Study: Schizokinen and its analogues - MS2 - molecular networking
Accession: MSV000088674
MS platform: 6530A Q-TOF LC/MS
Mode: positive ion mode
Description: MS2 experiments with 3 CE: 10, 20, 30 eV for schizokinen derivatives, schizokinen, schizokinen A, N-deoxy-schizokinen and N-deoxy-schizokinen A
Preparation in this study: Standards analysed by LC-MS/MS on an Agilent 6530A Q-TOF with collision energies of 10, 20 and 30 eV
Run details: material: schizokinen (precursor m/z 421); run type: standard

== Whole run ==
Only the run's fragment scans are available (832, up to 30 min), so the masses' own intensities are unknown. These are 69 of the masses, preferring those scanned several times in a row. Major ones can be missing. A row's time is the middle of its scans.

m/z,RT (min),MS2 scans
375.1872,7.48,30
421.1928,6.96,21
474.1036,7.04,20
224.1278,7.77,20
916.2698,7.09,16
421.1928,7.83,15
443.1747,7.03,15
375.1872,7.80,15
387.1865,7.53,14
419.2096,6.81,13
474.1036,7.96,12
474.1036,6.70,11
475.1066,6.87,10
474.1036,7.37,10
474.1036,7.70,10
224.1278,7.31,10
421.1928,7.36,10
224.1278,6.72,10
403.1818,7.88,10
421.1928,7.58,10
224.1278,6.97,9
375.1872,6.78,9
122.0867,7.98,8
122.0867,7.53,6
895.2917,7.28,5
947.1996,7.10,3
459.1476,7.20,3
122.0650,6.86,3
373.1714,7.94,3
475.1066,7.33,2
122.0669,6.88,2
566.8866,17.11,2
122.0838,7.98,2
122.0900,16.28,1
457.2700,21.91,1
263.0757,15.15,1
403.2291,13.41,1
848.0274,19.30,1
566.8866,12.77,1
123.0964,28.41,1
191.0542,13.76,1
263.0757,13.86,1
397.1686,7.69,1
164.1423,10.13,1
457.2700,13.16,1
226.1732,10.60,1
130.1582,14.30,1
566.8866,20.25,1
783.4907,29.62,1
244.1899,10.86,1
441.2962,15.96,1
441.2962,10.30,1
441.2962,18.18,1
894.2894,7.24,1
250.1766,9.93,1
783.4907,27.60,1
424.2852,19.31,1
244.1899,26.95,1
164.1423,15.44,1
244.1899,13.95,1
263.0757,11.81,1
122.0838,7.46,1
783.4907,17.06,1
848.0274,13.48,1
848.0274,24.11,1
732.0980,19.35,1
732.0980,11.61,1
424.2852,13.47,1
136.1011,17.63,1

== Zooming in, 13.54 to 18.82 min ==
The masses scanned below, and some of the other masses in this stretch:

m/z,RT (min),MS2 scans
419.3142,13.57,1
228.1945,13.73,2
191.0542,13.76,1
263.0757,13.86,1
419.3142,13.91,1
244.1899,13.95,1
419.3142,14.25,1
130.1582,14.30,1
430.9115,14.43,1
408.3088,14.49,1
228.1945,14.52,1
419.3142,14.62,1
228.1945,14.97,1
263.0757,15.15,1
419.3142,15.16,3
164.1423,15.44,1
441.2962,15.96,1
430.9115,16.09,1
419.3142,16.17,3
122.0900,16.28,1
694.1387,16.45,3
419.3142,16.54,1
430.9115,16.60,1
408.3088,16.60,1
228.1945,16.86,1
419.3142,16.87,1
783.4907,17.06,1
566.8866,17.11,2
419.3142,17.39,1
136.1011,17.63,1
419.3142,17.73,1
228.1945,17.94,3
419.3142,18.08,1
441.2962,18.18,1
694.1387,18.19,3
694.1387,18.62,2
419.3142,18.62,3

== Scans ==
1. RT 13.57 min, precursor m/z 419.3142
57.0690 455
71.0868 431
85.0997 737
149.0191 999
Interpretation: Ion formula probably C26H43O4+. This scan alone may not settle the call. Much of the strong signal is not assigned to this ion.

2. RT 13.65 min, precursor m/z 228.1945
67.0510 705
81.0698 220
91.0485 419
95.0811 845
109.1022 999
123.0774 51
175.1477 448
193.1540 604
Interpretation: Ion formula probably C13H26NO2+. The call may need more than this one scan.

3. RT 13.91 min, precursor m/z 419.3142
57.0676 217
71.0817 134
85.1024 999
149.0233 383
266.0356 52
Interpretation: Ion formula C26H43O4+; adduct and structure open.

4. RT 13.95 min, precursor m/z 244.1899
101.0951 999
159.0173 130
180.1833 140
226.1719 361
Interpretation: Ion formula C13H26NO3+; adduct and structure open.
Fragment ions: m/z 101.0951 C6H13O+ (loss of C7H13NO2)

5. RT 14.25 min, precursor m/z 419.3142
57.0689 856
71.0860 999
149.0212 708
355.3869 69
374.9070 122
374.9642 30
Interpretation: Tentatively Diisononyl phthalate, CC(C)CCCCCCOC(=O)c1ccccc1C(=O)OCCCCCCC(C)C or a related isomer (C26H42O4, [M+H]+). Likely class: Benzene and substituted derivatives. This scan alone may not settle the call.
Fragment ions: m/z 57.0689 C4H9+; m/z 71.0860 C5H11+
Candidates for C26H42O4 [M+H]+, with the chance of each: Diisononyl phthalate, CC(C)CCCCCCOC(=O)c1ccccc1C(=O)OCCCCCCC(C)C 32%; Bis(3,5,5-trimethylhexyl) phthalate, CC(CCOC(=O)c1ccccc1C(=O)OCCC(C)CC(C)(C)C)CC(C)(C)C 14%; CC(C)CCCCCCCOC(=O)c1ccccc1C(=O)OCCCCCC(C)C 5%; none of these 49%

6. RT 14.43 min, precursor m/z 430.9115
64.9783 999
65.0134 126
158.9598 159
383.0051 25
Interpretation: Reads as salt cluster ion.

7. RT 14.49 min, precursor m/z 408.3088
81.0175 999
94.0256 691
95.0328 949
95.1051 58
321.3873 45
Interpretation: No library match. Formula candidates: C24H42NO4+, score 0.37.

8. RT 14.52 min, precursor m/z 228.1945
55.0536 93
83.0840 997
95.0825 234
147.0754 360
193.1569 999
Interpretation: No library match. No formula scored well. Precursor loses H2O + NH3 to 193.1569. Fragments with one fitting formula: 55.0536 C4H7+.

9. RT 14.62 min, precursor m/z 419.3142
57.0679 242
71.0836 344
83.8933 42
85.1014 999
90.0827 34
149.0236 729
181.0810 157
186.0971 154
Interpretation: Ion formula C26H43O4+; adduct and structure open. This scan alone may not settle the call.

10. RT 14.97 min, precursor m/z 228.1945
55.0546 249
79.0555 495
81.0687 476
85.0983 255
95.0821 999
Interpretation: Ion formula probably C13H26NO2+.

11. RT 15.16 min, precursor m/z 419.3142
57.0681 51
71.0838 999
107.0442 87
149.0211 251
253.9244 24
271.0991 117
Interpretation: Ion formula C26H43O4+; adduct and structure open. This scan alone may not settle the call. Much of the strong signal is not assigned to this ion.

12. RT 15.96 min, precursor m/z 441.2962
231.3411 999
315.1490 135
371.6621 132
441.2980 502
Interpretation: Ion formula C26H42NaO4+; adduct and structure open. This ion alone may not settle the call. Much of the strong signal is not assigned to this ion.

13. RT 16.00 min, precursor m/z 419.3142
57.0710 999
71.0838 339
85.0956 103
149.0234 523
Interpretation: Ion formula C26H43O4+; adduct and structure open. This scan alone may not settle the call.

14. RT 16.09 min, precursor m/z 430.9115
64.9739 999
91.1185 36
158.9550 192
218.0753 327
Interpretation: Reads as salt cluster ion.

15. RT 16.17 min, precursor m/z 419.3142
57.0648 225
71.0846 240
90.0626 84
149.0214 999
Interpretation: Ion formula C26H43O4+; adduct and structure open. Much of the strong signal is not assigned to this ion.

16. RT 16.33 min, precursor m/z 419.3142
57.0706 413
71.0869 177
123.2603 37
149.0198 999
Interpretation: Ion formula C26H43O4+; adduct and structure open. This scan alone may not settle the call. Much of the strong signal is not assigned to this ion.

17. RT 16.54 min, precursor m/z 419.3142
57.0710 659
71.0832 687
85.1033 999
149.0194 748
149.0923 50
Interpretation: Ion formula probably C26H43O4+. The call may need more than this one scan. Much of the strong signal is not assigned to this ion.

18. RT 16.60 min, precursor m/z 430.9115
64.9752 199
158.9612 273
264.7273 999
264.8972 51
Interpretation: Reads as salt cluster ion.

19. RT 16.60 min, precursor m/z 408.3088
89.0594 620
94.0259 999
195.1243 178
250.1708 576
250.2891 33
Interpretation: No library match. Formula candidates: C24H42NO4+, score 0.20. Fragments with one fitting formula: 89.0594 C4H9O2+.

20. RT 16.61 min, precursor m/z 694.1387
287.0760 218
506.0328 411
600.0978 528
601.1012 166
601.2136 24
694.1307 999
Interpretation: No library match. Formula candidates: C33H28NO16+, score 0.56. Assuming C33H28NO16+: assigned ions: 600.0978 C27H22NO15+, 287.0760 C12H15O8+.

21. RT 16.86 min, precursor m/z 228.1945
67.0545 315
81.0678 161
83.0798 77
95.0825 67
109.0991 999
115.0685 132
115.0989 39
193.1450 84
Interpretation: Ion formula C13H26NO2+; adduct and structure open. This scan alone may not settle the call. Much of the strong signal is not assigned to this ion.

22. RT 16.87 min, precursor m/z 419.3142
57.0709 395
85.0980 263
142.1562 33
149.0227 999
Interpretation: Tentatively Diisononyl phthalate, CC(C)CCCCCCOC(=O)c1ccccc1C(=O)OCCCCCCC(C)C or a related isomer (C26H42O4, [M+H]+). Likely class: Benzene and substituted derivatives.
Fragment ions: m/z 149.0227 C8H5O3+
Candidates for C26H42O4 [M+H]+, with the chance of each: Diisononyl phthalate, CC(C)CCCCCCOC(=O)c1ccccc1C(=O)OCCCCCCC(C)C 48%; Octyl decyl phthalate, CCCCCCCCCCOC(=O)c1ccccc1C(=O)OCCCCCCCC 8%; Dinonyl phthalate, CCCCCCCCCOC(=O)c1ccccc1C(=O)OCCCCCCCCC 6%; none of these 38%

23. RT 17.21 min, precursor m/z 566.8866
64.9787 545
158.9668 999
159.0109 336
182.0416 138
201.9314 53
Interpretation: Reads as salt cluster ion.

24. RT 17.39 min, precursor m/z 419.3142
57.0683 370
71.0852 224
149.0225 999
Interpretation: C26H43O4+; most likely C26H42O4 as [M+H]+. No structure assigned. Likely class: Benzene and substituted derivatives.
Fragment ions: m/z 71.0852 C5H11+; m/z 149.0225 C8H5O3+

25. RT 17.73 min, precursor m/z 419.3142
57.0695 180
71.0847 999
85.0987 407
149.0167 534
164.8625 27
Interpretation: C26H43O4+; most likely C26H42O4 as [M+H]+. No structure assigned.
Fragment ions: m/z 57.0695 C4H9+; m/z 71.0847 C5H11+
Candidates for C26H42O4 [M+H]+, with the chance of each: Diisononyl phthalate, CC(C)CCCCCCOC(=O)c1ccccc1C(=O)OCCCCCCC(C)C 34%; Bis(3,5,5-trimethylhexyl) phthalate, CC(CCOC(=O)c1ccccc1C(=O)OCCC(C)CC(C)(C)C)CC(C)(C)C 6%; none of these 60%

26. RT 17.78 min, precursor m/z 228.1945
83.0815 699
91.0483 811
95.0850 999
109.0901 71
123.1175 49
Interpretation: Ion formula probably C13H26NO2+. Much of the strong signal is not assigned to this ion.

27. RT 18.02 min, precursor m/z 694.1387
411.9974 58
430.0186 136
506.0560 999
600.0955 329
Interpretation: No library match. Formula candidates: C33H28NO16+, score 0.69. If right, neutral C33H24O16, [M+NH4]+. Assuming C33H28NO16+: assigned product ions: 600.0955 C27H22NO15+, 506.0560 C21H16NO14+, 411.9974 C11H10NO16+.

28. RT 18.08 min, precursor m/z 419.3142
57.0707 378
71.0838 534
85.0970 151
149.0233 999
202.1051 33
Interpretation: Ion formula probably C26H43O4+. This scan alone may not settle the call.

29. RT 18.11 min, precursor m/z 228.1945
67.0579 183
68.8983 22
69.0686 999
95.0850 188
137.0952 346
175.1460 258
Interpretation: Ion formula probably C13H26NO2+. The call may need more than this one scan.
Fragment ions: m/z 69.0686 C5H9+ (loss of C8H17NO2); m/z 95.0850 C7H11+ (loss of C6H15NO2)

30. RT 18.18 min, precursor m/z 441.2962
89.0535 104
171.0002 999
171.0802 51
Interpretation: Ion formula probably C26H42NaO4+. Much of the strong signal is not assigned to this ion.

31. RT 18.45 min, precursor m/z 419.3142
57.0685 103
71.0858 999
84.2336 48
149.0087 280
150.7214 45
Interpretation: Tentatively Diisononyl phthalate, CC(C)CCCCCCOC(=O)c1ccccc1C(=O)OCCCCCCC(C)C or a related isomer (C26H42O4, [M+H]+).
Fragment ions: m/z 71.0858 C5H11+
Candidates for C26H42O4 [M+H]+, with the chance of each: Diisononyl phthalate, CC(C)CCCCCCOC(=O)c1ccccc1C(=O)OCCCCCCC(C)C 41%; Bis(3,5,5-trimethylhexyl) phthalate, CC(CCOC(=O)c1ccccc1C(=O)OCCC(C)CC(C)(C)C)CC(C)(C)C 7%; none of these 52%

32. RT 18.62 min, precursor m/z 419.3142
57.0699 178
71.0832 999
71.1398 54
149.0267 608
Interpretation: Ion formula C26H43O4+; adduct and structure open. This scan alone may not settle the call. Much of the strong signal is not assigned to this ion.

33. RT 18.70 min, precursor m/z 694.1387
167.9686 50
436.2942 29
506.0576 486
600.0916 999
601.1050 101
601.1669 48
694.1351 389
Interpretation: Ion formula probably C36H31N3O6P3+. This scan alone may not settle the call.

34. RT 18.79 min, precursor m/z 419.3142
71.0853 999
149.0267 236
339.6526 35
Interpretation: Tentatively Diisononyl phthalate, CC(C)CCCCCCOC(=O)c1ccccc1C(=O)OCCCCCCC(C)C or a related isomer (C26H42O4, [M+H]+). Likely class: Benzene and substituted derivatives.
Fragment ions: m/z 71.0853 C5H11+
Candidates for C26H42O4 [M+H]+, with the chance of each: Diisononyl phthalate, CC(C)CCCCCCOC(=O)c1ccccc1C(=O)OCCCCCCC(C)C 34%; Bis(3,5,5-trimethylhexyl) phthalate, CC(CCOC(=O)c1ccccc1C(=O)OCCC(C)CC(C)(C)C)CC(C)(C)C 7%; none of these 59%

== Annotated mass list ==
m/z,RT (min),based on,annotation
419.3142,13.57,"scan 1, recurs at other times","tentatively C26H43O4+ (the spectrum may be mixed) (perhaps background, or a peak's tail)"
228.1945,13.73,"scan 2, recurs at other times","tentatively C13H26NO2+ (perhaps background, or a peak's tail)"
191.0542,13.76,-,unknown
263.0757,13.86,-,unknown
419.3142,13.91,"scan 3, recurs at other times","probably C26H43O4+ (perhaps background, or a peak's tail)"
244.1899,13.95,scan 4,C13H26NO3+
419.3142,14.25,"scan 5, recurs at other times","tentatively Diisononyl phthalate or an isomer, C26H42O4 [M+H]+, usually a lab contaminant (perhaps background, or a peak's tail)"
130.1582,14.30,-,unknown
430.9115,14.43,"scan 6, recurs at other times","probably a salt cluster ion (perhaps background, or a peak's tail)"
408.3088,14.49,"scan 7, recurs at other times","unknown (perhaps background, or a peak's tail)"
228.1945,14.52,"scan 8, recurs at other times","unknown (perhaps background, or a peak's tail)"
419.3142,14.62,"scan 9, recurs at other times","probably C26H43O4+ (perhaps background, or a peak's tail)"
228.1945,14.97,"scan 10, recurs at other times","tentatively C13H26NO2+ (perhaps background, or a peak's tail)"
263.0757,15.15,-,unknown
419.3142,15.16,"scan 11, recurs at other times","probably C26H43O4+ (the spectrum may be mixed) (perhaps background, or a peak's tail)"
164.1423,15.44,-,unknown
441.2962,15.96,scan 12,probably C26H42NaO4+ (the spectrum may be mixed)
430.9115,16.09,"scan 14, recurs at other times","probably a salt cluster ion (perhaps background, or a peak's tail)"
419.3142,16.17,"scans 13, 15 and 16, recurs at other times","probably C26H43O4+ (perhaps background, or a peak's tail)"
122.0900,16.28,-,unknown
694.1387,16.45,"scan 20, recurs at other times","unknown (perhaps background, or a peak's tail)"
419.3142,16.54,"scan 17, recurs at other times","tentatively C26H43O4+ (the spectrum may be mixed) (perhaps background, or a peak's tail)"
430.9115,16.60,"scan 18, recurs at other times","probably a salt cluster ion (perhaps background, or a peak's tail)"
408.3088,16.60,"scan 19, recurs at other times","unknown (perhaps background, or a peak's tail)"
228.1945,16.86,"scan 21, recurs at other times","probably C13H26NO2+ (the spectrum may be mixed) (perhaps background, or a peak's tail)"
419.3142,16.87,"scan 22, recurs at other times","tentatively Diisononyl phthalate or an isomer, C26H42O4 [M+H]+, usually a lab contaminant (perhaps background, or a peak's tail)"
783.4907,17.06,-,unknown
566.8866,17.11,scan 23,probably a salt cluster ion
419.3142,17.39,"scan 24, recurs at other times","probably C26H42O4 [M+H]+ (perhaps background, or a peak's tail)"
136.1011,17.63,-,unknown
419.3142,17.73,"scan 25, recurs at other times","probably C26H42O4 [M+H]+ (perhaps background, or a peak's tail)"
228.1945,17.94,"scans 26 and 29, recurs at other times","tentatively C13H26NO2+ (the spectrum may be mixed) (perhaps background, or a peak's tail)"
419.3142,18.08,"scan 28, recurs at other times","tentatively C26H43O4+ (perhaps background, or a peak's tail)"
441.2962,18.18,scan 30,tentatively C26H42NaO4+ (the spectrum may be mixed)
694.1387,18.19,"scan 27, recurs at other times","unknown (perhaps background, or a peak's tail)"
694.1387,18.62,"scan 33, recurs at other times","tentatively C36H31N3O6P3+ (perhaps background, or a peak's tail)"
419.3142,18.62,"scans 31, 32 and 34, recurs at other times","tentatively Diisononyl phthalate or an isomer, C26H42O4 [M+H]+, usually a lab contaminant (perhaps background, or a peak's tail)"